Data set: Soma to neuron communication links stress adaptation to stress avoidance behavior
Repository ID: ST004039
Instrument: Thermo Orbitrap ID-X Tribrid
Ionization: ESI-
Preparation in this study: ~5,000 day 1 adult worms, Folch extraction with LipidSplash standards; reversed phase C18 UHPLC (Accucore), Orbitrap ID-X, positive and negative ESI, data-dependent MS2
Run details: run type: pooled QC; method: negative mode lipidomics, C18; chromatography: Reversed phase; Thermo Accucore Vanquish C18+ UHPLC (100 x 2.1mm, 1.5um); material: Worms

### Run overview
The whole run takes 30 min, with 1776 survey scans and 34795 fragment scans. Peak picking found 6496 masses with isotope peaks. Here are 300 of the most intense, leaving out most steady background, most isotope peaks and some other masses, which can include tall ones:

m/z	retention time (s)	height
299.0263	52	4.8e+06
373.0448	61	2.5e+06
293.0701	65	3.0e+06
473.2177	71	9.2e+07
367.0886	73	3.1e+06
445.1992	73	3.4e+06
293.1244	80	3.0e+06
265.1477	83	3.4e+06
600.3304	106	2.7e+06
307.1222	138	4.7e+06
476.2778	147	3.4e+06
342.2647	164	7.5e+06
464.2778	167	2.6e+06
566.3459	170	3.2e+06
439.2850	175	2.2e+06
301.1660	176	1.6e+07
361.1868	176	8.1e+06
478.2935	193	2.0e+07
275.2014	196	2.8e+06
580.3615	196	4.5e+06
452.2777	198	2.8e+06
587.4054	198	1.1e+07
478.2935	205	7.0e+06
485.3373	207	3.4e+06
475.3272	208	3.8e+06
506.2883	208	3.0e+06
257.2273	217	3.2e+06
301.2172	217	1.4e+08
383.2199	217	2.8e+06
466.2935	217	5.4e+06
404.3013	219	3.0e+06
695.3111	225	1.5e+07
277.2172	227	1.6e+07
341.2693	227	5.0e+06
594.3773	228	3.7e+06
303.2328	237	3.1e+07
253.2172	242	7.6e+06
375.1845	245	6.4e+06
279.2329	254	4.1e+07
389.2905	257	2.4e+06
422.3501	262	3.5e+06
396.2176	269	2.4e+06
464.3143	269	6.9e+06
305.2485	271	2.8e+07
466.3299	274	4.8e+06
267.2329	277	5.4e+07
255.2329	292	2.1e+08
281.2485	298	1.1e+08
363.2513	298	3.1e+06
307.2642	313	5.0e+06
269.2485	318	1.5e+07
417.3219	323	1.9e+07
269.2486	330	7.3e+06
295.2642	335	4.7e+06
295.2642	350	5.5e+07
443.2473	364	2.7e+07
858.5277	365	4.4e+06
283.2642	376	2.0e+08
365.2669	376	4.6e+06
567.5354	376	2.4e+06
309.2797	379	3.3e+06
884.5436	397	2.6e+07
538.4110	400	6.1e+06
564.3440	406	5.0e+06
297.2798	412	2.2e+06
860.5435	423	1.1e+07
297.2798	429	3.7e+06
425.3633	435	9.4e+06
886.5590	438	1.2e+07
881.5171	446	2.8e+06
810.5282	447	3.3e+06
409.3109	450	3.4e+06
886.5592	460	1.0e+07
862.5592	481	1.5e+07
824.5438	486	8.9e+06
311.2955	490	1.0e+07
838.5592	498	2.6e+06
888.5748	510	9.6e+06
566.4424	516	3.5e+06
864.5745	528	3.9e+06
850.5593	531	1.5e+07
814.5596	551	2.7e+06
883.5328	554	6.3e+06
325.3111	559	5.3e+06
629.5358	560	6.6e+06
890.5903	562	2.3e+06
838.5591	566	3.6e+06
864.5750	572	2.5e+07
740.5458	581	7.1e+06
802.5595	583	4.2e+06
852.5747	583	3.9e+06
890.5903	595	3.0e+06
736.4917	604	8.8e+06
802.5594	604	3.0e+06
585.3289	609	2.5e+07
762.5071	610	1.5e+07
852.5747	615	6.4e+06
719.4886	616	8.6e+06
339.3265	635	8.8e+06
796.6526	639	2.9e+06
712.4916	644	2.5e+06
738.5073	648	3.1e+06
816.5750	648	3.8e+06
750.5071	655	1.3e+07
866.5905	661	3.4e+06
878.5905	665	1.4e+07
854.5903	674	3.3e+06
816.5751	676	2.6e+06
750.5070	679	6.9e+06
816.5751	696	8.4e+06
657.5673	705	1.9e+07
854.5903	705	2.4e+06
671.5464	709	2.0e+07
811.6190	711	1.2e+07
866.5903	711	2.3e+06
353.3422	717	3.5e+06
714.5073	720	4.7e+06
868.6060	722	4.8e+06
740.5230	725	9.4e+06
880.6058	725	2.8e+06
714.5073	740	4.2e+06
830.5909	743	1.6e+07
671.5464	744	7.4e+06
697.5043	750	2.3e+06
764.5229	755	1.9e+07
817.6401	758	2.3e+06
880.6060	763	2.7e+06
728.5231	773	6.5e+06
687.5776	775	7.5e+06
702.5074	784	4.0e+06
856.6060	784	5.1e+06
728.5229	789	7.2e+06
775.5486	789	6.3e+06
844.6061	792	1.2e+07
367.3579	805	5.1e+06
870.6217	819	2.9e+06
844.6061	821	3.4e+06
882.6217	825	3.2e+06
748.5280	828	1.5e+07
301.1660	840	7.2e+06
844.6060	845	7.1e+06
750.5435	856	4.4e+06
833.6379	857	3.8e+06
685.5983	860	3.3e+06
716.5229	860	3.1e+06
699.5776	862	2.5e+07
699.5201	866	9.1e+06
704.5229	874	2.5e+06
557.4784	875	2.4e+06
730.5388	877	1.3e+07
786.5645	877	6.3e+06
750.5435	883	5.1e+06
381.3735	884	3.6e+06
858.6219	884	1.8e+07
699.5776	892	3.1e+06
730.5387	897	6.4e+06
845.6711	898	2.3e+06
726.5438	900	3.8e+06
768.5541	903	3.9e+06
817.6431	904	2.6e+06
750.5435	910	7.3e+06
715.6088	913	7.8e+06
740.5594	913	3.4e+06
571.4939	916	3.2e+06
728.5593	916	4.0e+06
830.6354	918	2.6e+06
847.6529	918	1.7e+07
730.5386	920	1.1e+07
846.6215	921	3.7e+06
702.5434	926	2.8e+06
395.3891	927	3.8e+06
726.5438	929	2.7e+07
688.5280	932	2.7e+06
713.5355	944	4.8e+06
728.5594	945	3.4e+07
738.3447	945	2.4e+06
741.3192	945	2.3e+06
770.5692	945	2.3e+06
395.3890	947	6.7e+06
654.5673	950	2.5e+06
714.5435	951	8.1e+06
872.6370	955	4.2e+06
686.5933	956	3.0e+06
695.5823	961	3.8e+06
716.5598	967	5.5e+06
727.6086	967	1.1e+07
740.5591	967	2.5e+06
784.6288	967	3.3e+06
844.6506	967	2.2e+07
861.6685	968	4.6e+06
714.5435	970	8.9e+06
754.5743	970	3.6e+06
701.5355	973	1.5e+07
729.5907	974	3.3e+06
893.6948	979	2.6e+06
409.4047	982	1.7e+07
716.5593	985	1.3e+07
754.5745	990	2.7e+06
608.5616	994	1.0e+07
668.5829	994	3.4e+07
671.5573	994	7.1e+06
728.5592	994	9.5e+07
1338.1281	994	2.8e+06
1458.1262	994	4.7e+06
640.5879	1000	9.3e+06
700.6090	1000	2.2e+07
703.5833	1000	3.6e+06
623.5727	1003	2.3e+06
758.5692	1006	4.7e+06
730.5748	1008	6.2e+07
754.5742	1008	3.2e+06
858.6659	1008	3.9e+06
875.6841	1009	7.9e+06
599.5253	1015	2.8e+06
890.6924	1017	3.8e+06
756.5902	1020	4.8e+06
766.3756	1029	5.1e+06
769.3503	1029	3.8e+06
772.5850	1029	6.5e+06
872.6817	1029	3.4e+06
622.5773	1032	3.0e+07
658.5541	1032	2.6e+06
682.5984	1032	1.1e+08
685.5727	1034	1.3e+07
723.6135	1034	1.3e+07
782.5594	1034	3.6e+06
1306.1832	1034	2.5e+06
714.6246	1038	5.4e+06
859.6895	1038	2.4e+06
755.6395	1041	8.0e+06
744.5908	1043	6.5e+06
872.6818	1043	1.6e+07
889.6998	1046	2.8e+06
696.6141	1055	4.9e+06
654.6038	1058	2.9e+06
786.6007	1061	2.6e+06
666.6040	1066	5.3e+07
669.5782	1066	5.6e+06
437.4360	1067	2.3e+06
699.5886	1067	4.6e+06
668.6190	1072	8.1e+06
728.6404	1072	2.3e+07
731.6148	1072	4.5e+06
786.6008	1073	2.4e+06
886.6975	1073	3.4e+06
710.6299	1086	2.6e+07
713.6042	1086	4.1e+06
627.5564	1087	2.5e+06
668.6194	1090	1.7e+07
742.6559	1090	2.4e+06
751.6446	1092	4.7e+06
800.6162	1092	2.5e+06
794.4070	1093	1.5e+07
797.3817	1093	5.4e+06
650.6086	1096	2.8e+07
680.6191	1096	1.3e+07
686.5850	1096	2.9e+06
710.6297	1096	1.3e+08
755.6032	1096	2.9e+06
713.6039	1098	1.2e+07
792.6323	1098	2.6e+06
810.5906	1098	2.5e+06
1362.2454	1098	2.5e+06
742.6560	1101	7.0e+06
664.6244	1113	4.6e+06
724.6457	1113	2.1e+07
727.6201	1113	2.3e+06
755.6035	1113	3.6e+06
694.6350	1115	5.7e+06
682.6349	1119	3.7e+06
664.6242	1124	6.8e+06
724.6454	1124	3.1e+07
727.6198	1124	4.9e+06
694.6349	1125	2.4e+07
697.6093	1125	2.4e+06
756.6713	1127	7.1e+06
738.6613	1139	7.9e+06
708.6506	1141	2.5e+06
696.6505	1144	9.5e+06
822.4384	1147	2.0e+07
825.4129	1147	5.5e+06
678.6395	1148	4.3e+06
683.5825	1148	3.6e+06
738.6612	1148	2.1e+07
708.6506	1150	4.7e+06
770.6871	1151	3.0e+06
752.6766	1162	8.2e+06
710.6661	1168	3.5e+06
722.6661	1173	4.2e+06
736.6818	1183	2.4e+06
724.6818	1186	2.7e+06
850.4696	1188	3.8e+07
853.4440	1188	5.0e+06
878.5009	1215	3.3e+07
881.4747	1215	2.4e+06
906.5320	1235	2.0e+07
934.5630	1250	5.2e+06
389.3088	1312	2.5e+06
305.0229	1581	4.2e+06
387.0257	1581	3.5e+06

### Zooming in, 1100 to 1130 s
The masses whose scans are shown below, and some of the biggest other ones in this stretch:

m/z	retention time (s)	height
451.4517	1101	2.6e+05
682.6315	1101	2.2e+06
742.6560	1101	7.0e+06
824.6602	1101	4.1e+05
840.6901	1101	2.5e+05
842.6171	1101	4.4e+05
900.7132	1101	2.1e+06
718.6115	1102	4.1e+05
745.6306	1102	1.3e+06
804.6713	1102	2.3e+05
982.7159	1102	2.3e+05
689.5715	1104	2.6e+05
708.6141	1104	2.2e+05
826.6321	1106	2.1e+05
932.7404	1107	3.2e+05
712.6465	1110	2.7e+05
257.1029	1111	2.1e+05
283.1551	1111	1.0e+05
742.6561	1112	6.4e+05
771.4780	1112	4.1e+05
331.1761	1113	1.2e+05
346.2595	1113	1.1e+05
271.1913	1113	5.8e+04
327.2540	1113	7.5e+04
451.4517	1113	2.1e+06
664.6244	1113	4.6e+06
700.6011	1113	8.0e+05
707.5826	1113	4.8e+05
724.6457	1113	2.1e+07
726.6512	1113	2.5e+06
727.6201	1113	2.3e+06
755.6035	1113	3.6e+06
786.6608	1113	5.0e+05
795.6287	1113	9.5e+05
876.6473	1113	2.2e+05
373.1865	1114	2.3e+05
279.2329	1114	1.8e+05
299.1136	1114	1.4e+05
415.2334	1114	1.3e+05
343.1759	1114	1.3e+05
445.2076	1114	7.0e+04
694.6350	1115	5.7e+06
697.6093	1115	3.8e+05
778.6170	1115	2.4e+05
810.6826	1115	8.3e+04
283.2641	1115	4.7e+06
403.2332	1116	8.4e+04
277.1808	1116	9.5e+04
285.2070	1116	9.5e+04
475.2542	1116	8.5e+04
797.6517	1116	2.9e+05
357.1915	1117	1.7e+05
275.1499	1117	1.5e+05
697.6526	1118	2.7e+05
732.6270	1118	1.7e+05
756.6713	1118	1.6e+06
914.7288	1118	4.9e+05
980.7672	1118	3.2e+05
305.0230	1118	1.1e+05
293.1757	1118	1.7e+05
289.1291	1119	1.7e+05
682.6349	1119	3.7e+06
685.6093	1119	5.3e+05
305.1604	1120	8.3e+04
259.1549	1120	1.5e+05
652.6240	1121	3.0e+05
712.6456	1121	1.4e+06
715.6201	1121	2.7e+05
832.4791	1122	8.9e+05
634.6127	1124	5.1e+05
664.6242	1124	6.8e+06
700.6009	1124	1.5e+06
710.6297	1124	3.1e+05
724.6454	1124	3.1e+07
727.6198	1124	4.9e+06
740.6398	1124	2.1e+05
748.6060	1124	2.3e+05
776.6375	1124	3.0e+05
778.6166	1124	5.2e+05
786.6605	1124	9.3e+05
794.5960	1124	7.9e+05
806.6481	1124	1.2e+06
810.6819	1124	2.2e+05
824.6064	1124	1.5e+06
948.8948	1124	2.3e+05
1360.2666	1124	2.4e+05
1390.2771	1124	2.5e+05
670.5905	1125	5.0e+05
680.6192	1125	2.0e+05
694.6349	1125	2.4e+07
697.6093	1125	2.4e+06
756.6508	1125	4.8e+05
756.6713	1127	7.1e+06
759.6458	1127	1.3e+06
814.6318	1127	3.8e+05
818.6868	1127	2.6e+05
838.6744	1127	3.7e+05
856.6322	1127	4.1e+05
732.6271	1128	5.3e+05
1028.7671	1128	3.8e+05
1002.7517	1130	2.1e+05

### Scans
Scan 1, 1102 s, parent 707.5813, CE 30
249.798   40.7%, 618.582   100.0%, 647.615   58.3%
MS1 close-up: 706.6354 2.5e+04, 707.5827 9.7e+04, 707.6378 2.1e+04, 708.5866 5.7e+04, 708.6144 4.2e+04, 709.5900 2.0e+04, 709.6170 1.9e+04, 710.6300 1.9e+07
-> Ion formula probably C43H79O7-. A better scan would help confirm this.

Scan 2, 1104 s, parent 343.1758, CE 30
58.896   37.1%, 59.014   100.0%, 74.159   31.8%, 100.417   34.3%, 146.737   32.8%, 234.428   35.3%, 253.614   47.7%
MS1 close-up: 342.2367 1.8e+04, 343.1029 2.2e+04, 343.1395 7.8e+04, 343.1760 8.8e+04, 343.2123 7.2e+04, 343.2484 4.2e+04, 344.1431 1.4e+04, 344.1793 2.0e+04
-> The ion is C17H27O7-. A better scan would help confirm this. Much of the strong signal is not assigned to this ion. The spectrum may be mixed.

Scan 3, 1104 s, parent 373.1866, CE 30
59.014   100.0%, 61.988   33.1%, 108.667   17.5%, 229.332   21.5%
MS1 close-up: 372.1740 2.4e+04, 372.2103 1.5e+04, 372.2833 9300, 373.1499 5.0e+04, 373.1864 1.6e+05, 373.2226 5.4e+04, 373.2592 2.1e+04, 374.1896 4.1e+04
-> Ion formula probably C18H29O8-. A better scan would help confirm this.
Annotated peaks: 59.014: C2H3O2-

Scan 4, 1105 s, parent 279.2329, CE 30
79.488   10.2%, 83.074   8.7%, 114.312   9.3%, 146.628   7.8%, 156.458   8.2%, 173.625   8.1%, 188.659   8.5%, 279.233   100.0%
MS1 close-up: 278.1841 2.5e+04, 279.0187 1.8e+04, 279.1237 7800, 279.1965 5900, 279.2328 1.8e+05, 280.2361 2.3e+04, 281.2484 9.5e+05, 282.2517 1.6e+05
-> Ion formula probably C18H31O2-. May be an in-source fragment.

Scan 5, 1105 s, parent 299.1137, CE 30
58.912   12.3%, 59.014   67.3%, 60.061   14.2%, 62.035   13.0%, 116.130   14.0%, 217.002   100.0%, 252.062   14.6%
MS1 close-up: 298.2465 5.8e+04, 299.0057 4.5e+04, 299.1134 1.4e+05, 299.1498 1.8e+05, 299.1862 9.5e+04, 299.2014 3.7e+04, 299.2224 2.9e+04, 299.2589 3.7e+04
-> Ion formula probably C14H19O7-. A better scan would help confirm this. The spectrum may be mixed.

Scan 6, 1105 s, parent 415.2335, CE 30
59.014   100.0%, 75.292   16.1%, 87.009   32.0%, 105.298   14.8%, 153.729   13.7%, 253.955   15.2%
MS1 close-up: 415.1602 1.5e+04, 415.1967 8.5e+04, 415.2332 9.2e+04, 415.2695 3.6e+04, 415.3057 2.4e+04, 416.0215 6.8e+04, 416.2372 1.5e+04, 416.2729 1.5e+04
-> Ion formula probably C21H35O8-. The spectrum may be mixed.
Annotated peaks: 59.014: C2H3O2-; 87.009: C3H3O3-

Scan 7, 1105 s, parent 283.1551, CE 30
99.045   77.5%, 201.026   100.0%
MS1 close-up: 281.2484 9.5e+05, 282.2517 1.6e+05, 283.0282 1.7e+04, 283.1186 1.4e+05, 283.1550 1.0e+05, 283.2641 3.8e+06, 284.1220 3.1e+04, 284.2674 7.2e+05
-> Ion formula probably C15H23O5-. A better scan would help confirm this. The spectrum may be mixed.

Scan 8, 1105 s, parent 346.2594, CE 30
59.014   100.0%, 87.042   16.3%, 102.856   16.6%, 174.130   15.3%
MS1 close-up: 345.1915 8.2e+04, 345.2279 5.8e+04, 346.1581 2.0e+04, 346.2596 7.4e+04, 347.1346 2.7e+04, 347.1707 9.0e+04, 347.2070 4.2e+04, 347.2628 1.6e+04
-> The ion is C18H36NO5-.
Annotated peaks: 59.014: C2H3O2-

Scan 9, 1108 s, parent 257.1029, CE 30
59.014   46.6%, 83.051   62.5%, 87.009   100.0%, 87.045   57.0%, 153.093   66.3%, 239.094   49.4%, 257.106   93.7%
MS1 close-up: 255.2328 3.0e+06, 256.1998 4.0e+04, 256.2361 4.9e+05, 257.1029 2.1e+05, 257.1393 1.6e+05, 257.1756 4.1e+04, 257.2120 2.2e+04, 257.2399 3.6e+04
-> The ion is C12H17O6-.
Annotated peaks: 59.014: C2H3O2-; 83.051: C5H7O-; 87.009: C3H3O3-; 87.045: C4H7O2-; 153.093: C9H13O2-

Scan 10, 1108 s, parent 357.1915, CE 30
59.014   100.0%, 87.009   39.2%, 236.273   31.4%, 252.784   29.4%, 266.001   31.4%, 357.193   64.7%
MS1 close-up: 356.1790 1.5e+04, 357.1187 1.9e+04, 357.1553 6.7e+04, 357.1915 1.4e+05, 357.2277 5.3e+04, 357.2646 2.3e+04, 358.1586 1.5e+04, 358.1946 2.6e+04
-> The ion is C18H29O7-.
Annotated peaks: 59.014: C2H3O2-; 87.009: C3H3O3-; 357.193: C18H29O7- (precursor)

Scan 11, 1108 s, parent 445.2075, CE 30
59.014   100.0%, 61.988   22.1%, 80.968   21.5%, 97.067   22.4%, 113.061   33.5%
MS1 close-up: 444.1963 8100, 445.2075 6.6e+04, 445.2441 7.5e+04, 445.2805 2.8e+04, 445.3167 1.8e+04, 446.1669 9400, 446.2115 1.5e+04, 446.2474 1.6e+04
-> The ion is C21H33O10-.
Annotated peaks: 59.014: C2H3O2-; 97.067: C6H9O-; 113.061: C6H9O2-

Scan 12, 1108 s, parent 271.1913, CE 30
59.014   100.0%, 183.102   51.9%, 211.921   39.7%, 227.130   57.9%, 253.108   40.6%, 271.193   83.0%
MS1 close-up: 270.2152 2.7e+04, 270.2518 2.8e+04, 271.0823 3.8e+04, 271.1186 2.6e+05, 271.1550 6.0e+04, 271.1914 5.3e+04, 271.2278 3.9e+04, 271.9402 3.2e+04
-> The ion is C15H27O4-.
Annotated peaks: 59.014: C2H3O2-; 183.102: C10H15O3- loss of C5H12O; 271.193: C15H27O4- (precursor)

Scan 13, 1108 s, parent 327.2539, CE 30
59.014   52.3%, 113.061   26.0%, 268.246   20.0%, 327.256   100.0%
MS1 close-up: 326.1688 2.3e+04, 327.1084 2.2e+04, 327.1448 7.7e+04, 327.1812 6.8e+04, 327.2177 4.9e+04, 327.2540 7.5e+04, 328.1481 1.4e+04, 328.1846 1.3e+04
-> The ion is C19H35O4-.
Annotated peaks: 59.014: C2H3O2-; 113.061: C6H9O2-; 327.256: C19H35O4- (precursor)

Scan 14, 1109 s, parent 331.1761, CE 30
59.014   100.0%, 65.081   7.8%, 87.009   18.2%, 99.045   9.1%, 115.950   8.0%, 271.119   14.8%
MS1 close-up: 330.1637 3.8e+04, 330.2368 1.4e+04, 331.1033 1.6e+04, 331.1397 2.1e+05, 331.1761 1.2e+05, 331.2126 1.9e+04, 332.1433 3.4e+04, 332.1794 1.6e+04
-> The ion is C16H27O7-.
Annotated peaks: 59.014: C2H3O2-; 87.009: C3H3O3-; 99.045: C5H7O2-; 271.119: C13H19O6- loss of C3H8O

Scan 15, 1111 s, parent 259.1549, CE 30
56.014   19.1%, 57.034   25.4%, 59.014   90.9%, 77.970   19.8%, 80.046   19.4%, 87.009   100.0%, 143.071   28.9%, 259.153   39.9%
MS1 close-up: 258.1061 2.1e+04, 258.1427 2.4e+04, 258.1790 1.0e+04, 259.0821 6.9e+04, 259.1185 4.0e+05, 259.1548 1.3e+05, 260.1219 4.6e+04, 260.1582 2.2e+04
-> The ion is C13H23O5-.
Annotated peaks: 57.034: C3H5O-; 59.014: C2H3O2-; 87.009: C3H3O3-; 143.071: C7H11O3-; 259.153: C13H23O5- (precursor)

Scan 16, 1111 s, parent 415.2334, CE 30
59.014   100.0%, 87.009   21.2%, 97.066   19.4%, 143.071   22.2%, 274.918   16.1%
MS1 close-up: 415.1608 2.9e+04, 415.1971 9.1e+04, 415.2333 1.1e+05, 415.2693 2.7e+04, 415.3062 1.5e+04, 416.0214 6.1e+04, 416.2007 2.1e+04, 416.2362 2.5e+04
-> The ion is C21H35O8-.
Annotated peaks: 59.014: C2H3O2-; 87.009: C3H3O3-; 97.066: C6H9O-; 143.071: C7H11O3-

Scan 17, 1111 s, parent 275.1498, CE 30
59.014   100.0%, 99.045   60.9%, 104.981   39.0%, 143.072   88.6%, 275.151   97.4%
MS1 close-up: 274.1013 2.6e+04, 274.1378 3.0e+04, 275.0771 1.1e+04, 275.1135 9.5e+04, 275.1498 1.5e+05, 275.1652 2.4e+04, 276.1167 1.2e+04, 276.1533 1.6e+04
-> The ion is C13H23O6-.
Annotated peaks: 59.014: C2H3O2-; 99.045: C5H7O2-; 143.072: C7H11O3-; 275.151: C13H23O6- (precursor)

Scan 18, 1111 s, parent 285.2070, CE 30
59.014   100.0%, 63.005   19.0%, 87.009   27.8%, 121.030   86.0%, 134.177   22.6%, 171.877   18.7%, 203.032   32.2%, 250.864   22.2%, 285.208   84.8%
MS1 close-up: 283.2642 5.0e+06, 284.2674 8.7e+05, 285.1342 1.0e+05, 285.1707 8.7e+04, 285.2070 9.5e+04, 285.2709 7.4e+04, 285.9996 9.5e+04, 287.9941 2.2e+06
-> The ion is C16H29O4-.
Annotated peaks: 59.014: C2H3O2-; 87.009: C3H3O3-; 121.030: C7H5O2-; 285.208: C16H29O4- (precursor)

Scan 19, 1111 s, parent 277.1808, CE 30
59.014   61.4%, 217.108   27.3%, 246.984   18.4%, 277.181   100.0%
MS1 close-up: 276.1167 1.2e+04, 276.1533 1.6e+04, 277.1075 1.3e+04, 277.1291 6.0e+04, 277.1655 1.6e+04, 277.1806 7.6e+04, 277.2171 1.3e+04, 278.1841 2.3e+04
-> The ion is C17H25O3-. May be an in-source fragment.
Annotated peaks: 59.014: C2H3O2-; 277.181: C17H25O3- (precursor)

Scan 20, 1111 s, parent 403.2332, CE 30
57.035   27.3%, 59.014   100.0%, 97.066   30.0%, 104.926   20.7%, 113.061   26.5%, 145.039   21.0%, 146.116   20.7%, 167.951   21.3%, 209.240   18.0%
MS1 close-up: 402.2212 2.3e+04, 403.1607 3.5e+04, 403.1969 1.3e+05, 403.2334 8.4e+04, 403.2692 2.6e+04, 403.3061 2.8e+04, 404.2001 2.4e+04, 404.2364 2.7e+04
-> The ion is C20H35O8-.
Annotated peaks: 57.035: C3H5O-; 59.014: C2H3O2-; 97.066: C6H9O-; 113.061: C6H9O2-

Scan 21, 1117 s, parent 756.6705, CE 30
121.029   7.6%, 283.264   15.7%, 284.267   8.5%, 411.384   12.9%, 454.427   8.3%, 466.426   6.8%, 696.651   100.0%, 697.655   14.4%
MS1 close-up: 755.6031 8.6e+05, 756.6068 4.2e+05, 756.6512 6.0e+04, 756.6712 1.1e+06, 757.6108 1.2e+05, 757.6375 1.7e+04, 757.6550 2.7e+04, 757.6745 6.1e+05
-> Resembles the [M+CH3COO]- spectrum of Cer 44:1;O4 (m/z 768.6723); the precursor differs by -C. Formula C43H87NO5, [M+CH3COO]-. The link is tentative.
Annotated peaks: 411.384: C26H51O3-; 454.427: C28H56NO3-; 466.426: C29H56NO3-; 696.651: C43H86NO5- loss of C2H4O2

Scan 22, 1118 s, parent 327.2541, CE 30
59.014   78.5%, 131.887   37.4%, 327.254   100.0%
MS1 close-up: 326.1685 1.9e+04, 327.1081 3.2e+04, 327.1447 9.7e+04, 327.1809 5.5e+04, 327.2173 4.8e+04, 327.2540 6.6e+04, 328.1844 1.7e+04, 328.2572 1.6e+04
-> Ion formula probably C19H35O4-. A better scan would help confirm this. The spectrum may be mixed.
Annotated peaks: 59.014: C2H3O2-; 327.254: C19H35O4- (precursor)

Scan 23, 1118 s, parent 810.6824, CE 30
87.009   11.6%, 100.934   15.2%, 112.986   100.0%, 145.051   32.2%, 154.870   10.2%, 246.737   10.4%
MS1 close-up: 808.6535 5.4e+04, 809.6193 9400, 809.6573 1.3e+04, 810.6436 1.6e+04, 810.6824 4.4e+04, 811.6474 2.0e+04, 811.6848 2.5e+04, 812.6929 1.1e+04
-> No formula scored well. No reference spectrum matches.

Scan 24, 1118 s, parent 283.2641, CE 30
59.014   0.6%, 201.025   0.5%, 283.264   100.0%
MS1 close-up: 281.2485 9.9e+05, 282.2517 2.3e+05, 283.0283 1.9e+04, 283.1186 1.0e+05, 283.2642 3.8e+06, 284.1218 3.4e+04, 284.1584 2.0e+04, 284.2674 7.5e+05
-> C18H35O2-; most likely C18H36O2 as [M-H]-. No structure assigned.
Annotated peaks: 59.014: C2H3O2-; 283.264: C18H35O2- (precursor)

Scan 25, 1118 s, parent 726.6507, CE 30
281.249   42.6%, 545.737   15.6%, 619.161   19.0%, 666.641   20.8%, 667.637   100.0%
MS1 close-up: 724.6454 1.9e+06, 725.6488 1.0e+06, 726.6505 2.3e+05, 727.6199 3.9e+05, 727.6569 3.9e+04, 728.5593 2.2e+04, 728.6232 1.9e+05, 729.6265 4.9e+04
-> Formula candidates: C46H84N3O3- 0.42. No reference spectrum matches.

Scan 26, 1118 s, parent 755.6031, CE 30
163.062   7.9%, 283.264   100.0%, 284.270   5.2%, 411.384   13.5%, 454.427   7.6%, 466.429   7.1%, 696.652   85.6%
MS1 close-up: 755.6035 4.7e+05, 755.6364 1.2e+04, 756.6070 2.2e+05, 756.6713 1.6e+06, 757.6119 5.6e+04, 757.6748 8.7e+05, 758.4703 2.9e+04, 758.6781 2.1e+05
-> Ion formula probably C44H83O9-. A better scan would help confirm this.
Annotated peaks: 163.062: C6H11O5-; 283.264: C18H35O2-; 411.384: C26H51O3-

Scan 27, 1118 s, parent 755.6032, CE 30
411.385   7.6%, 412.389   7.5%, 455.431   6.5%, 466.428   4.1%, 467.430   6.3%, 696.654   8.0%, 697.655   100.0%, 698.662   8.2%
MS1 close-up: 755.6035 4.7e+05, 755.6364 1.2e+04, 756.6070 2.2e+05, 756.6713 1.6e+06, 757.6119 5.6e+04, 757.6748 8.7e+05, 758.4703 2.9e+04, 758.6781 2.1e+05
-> Ion formula probably C44H83O9-. A better scan would help confirm this. Much of the strong signal is not assigned to this ion.

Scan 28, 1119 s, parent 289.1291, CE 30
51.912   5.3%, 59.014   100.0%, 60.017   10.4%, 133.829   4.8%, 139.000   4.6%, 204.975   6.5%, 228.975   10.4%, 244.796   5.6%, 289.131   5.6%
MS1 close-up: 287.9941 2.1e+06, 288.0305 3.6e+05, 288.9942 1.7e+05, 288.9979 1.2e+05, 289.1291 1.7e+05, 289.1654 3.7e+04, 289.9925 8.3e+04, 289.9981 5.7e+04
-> Ion formula probably C13H21O7-. A better scan would help confirm this. The spectrum may be mixed.
Annotated peaks: 59.014: C2H3O2-; 289.131: C13H21O7- (precursor)

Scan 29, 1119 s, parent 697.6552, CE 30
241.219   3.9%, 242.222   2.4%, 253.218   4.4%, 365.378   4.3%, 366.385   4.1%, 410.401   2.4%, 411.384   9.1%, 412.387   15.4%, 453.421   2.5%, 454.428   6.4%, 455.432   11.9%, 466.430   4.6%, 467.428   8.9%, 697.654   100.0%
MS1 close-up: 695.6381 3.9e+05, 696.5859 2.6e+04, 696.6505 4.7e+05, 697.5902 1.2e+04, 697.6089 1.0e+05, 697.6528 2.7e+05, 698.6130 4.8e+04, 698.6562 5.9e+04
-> Ion formula probably C43H86NO5-. The selected precursor is its M+1 isotope peak.

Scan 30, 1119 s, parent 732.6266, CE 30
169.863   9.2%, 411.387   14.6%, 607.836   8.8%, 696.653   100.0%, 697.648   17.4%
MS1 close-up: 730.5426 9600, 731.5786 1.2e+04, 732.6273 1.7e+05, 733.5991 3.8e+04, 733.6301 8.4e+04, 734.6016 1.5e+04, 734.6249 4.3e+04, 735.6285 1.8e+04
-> Elutes with scan 21, and together they fit one molecule, C43H87NO5, as [M+CH3COO]- there and [M+Cl]- here. A weak lead: Cer 43:0;O4, C43H87NO5, [M+Cl]-. This ion alone may not settle the call.
Annotated peaks: 696.653: C43H86NO5- loss of HCl

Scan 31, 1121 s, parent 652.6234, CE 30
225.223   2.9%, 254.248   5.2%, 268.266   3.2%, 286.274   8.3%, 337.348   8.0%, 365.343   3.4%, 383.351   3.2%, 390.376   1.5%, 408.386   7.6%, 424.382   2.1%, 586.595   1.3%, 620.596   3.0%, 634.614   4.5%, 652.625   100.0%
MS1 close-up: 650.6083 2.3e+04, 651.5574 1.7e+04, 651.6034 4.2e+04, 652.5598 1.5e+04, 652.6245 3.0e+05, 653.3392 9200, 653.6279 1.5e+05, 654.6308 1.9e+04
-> C41H82NO4-; most likely C41H83NO4 as [M-H]-. No structure assigned.
Annotated peaks: 225.223: C15H29O-; 254.248: C16H32NO-; 268.266: C17H34NO-; 286.274: C17H36NO2-; 337.348: C23H45O-; 365.343: C24H45O2-; 408.386: C26H50NO2-; 586.595: C40H76NO-; 634.614: C41H80NO3- loss of H2O; 652.625: C41H82NO4- (precursor)

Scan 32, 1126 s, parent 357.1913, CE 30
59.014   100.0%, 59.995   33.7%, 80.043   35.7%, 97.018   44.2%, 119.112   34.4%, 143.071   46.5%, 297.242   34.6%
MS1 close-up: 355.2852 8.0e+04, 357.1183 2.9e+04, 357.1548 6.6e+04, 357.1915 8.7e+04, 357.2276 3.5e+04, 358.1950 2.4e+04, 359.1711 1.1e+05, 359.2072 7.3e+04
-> The ion is C18H29O7-. A better scan would help confirm this. Much of the strong signal is not assigned to this ion. The spectrum may be mixed.

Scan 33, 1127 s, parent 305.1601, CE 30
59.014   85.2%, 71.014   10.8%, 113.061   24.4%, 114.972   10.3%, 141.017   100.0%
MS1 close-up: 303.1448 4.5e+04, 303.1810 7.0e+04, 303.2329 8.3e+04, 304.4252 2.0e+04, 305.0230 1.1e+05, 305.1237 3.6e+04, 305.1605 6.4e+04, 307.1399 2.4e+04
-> Ion formula probably C14H25O7-. A better scan would help confirm this. The spectrum may be mixed.
Annotated peaks: 59.014: C2H3O2-; 71.014: C3H3O2-; 113.061: C6H9O2-

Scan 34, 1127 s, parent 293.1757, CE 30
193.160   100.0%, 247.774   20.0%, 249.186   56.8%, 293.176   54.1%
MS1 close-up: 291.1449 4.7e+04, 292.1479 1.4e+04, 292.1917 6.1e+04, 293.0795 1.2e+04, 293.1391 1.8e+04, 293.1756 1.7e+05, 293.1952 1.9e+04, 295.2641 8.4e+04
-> C17H25O4-; most likely C17H26O4 as [M-H]-. No structure assigned.
Annotated peaks: 193.160: C13H21O-; 249.186: C16H25O2- loss of CO2; 293.176: C17H25O4- (precursor)
Ranked candidates for C17H26O4 [M-H]-: CC(C(=O)O)C(=O)OC1(C(C)C)C2CC3CC(C2)CC1C3 (9%); CC(C(=O)O)C(=O)OC1(C(C)C)CC2CC1C1CCCC21 (4%); not listed (87%)

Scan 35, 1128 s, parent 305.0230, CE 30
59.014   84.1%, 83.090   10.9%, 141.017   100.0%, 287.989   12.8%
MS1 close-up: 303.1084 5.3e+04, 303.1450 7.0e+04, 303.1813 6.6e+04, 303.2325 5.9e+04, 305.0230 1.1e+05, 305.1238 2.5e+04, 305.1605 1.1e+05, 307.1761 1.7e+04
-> Likely salt cluster ion: C8H12O8Na3-. The spectrum may be mixed.

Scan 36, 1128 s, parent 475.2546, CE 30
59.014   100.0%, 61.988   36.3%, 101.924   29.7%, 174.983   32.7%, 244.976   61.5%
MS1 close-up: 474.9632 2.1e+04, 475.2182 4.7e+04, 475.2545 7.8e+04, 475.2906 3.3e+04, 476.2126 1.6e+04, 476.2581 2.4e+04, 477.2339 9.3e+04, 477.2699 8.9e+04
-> Ion formula probably C23H39O10-. This ion alone may not settle the call. Much of the strong signal is not assigned to this ion. The spectrum may be mixed.

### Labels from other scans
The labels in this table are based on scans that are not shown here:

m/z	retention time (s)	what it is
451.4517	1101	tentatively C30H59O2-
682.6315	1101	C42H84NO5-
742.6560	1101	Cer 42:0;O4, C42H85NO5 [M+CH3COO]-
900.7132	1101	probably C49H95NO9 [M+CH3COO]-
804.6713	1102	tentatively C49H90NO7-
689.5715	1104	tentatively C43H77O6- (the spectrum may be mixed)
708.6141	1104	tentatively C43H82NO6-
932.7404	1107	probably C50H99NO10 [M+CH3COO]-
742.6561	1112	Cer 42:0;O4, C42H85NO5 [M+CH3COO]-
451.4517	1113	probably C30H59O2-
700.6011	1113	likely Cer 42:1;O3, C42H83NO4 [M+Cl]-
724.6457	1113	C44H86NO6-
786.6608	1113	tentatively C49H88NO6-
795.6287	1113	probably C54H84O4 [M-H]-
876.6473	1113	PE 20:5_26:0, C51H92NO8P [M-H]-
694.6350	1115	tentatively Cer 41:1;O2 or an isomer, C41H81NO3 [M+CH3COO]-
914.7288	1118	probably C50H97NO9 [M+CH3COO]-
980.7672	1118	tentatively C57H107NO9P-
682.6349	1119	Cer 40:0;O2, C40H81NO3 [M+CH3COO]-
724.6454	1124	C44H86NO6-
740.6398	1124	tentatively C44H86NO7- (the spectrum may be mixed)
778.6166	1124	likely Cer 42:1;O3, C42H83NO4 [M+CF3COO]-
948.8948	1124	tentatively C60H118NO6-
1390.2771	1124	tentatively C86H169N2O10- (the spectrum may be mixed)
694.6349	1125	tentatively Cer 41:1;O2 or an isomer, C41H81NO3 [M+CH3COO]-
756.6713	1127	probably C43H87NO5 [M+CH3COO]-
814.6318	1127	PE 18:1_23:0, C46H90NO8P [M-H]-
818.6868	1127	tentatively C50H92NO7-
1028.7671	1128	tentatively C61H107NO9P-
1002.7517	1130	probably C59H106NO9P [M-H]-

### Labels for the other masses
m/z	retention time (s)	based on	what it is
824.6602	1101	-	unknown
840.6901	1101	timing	probably [M-H]- of the molecule that gives 900.7132 (C49H95NO9)
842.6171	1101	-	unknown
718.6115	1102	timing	probably [M+Cl]- of the molecule that gives 742.6560 (Cer 42:0;O4)
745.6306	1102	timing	probably [M+NO3]- of the molecule that gives 742.6560 (Cer 42:0;O4)
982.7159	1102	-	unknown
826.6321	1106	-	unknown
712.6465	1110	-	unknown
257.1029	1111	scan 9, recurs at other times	C12H17O6- (perhaps background, or a peak's tail)
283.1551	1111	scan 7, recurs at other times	tentatively C15H23O5- (the spectrum may be mixed) (perhaps background, or a peak's tail)
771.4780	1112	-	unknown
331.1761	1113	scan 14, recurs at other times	C16H27O7- (perhaps background, or a peak's tail)
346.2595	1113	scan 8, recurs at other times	C18H36NO5- (perhaps background, or a peak's tail)
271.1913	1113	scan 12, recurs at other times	C15H27O4- (perhaps background, or a peak's tail)
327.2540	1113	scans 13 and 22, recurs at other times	C19H35O4- (perhaps background, or a peak's tail)
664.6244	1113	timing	probably [M-H]- of the molecule that gives 700.6011 (likely Cer 42:1;O3)
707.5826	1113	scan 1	tentatively C43H79O7-
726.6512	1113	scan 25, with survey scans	probably an isotope peak of 724.6457
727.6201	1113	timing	probably [M+NO3]- of the molecule that gives 700.6011 (likely Cer 42:1;O3)
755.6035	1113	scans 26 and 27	tentatively C44H83O9-
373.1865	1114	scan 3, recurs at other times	tentatively C18H29O8- (perhaps background, or a peak's tail)
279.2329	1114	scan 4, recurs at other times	tentatively C18H31O2- (perhaps background, or a peak's tail)
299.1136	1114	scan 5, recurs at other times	tentatively C14H19O7- (the spectrum may be mixed) (perhaps background, or a peak's tail)
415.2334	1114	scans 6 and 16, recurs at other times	tentatively C21H35O8- (the spectrum may be mixed) (perhaps background, or a peak's tail)
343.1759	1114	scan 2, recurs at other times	probably C17H27O7- (the spectrum may be mixed) (perhaps background, or a peak's tail)
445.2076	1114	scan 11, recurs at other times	C21H33O10- (perhaps background, or a peak's tail)
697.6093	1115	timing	probably [M+NO3]- of the molecule that gives 694.6350 (tentatively Cer 41:1;O2 or an isomer)
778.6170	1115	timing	probably [M+CF3COO]- of the molecule that gives 700.6011 (likely Cer 42:1;O3)
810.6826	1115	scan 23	unknown
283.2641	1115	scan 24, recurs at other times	probably C18H36O2 [M-H]- (perhaps background, or a peak's tail)
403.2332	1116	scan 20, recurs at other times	C20H35O8- (perhaps background, or a peak's tail)
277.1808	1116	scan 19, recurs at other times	C17H25O3- (perhaps background, or a peak's tail)
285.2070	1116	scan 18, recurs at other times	C16H29O4- (perhaps background, or a peak's tail)
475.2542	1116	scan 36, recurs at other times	tentatively C23H39O10- (the spectrum may be mixed) (perhaps background, or a peak's tail)
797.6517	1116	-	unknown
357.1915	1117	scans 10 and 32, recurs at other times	C18H29O7- (perhaps background, or a peak's tail)
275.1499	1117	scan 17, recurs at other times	C13H23O6- (perhaps background, or a peak's tail)
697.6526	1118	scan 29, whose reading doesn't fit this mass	unknown
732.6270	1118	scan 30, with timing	probably [M+Cl]- of the molecule that gives 756.6713 (C43H87NO5)
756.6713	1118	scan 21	probably C43H87NO5 [M+CH3COO]-
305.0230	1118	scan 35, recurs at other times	probably a salt cluster ion (perhaps background, or a peak's tail)
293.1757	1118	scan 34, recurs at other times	probably C17H26O4 [M-H]- (perhaps background, or a peak's tail)
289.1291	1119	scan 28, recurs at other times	tentatively C13H21O7- (the spectrum may be mixed) (perhaps background, or a peak's tail)
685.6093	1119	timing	probably [M+NO3]- of the molecule that gives 682.6349 (Cer 40:0;O2)
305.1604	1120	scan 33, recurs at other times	tentatively C14H25O7- (the spectrum may be mixed) (perhaps background, or a peak's tail)
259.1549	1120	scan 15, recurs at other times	C13H23O5- (perhaps background, or a peak's tail)
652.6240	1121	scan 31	probably C41H83NO4 [M-H]-
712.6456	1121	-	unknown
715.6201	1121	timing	probably [M+NO3]- of the molecule that gives 652.6240 (C41H83NO4)
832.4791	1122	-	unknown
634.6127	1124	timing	probably [M-H]- of the molecule that gives 694.6349 (tentatively Cer 41:1;O2 or an isomer)
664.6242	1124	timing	probably [M-H]- of the molecule that gives 778.6166 (likely Cer 42:1;O3)
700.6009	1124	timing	probably [M+Cl]- of the molecule that gives 778.6166 (likely Cer 42:1;O3)
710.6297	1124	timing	probably [M+HCOO]- of the molecule that gives 778.6166 (likely Cer 42:1;O3)
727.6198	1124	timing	probably [M+NO3]- of the molecule that gives 778.6166 (likely Cer 42:1;O3)
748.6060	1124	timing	probably [M+CF3COO]- of the molecule that gives 694.6349 (tentatively Cer 41:1;O2 or an isomer)
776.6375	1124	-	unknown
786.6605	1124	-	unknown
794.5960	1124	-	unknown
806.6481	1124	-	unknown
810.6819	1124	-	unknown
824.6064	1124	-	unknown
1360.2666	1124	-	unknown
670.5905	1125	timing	probably [M+Cl]- of the molecule that gives 694.6349 (tentatively Cer 41:1;O2 or an isomer)
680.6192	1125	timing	probably [M+HCOO]- of the molecule that gives 694.6349 (tentatively Cer 41:1;O2 or an isomer)
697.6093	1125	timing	probably [M+NO3]- of the molecule that gives 694.6349 (tentatively Cer 41:1;O2 or an isomer)
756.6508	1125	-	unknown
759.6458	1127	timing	probably [M+NO3]- of the molecule that gives 756.6713 (C43H87NO5)
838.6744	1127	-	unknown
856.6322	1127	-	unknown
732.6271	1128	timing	probably [M+Cl]- of the molecule that gives 756.6713 (C43H87NO5)

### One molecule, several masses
- At 1101 s, 3 masses probably come from one molecule, Cer 42:0;O4 (C42H85NO5): 742.6560 [M+CH3COO]-, 718.6115 [M+Cl]- and 745.6306 [M+NO3]-.
- At 1101 s, 2 masses probably come from one molecule, C49H95NO9: 900.7132 [M+CH3COO]- and 840.6901 [M-H]-.
- At 1113 s, 4 masses probably come from one molecule, likely Cer 42:1;O3 (C42H83NO4): 700.6011 [M+Cl]-, 664.6244 [M-H]-, 727.6201 [M+NO3]- and 778.6170 [M+CF3COO]-.
- At 1115 s, 2 masses probably come from one molecule, tentatively Cer 41:1;O2 or an isomer (C41H81NO3): 694.6350 [M+CH3COO]- and 697.6093 [M+NO3]-.
- At 1118 s, 2 masses probably come from one molecule, C43H87NO5: 756.6713 [M+CH3COO]- and 732.6270 [M+Cl]-.
- At 1119 s, 2 masses probably come from one molecule, Cer 40:0;O2 (C40H81NO3): 682.6349 [M+CH3COO]- and 685.6093 [M+NO3]-.
- At 1121 s, 2 masses probably come from one molecule, C41H83NO4: 652.6240 [M-H]- and 715.6201 [M+NO3]-.
- At 1124 s, 5 masses probably come from one molecule, likely Cer 42:1;O3 (C42H83NO4): 778.6166 [M+CF3COO]-, 664.6242 [M-H]-, 710.6297 [M+HCOO]-, 700.6009 [M+Cl]- and 727.6198 [M+NO3]-.
- At 1125 s, 6 masses probably come from one molecule, tentatively Cer 41:1;O2 or an isomer (C41H81NO3): 694.6349 [M+CH3COO]-, 634.6127 [M-H]-, 680.6192 [M+HCOO]-, 670.5905 [M+Cl]-, 697.6093 [M+NO3]- and 748.6060 [M+CF3COO]-.
- At 1127 s, 3 masses probably come from one molecule, C43H87NO5: 756.6713 [M+CH3COO]-, 732.6271 [M+Cl]- and 759.6458 [M+NO3]-.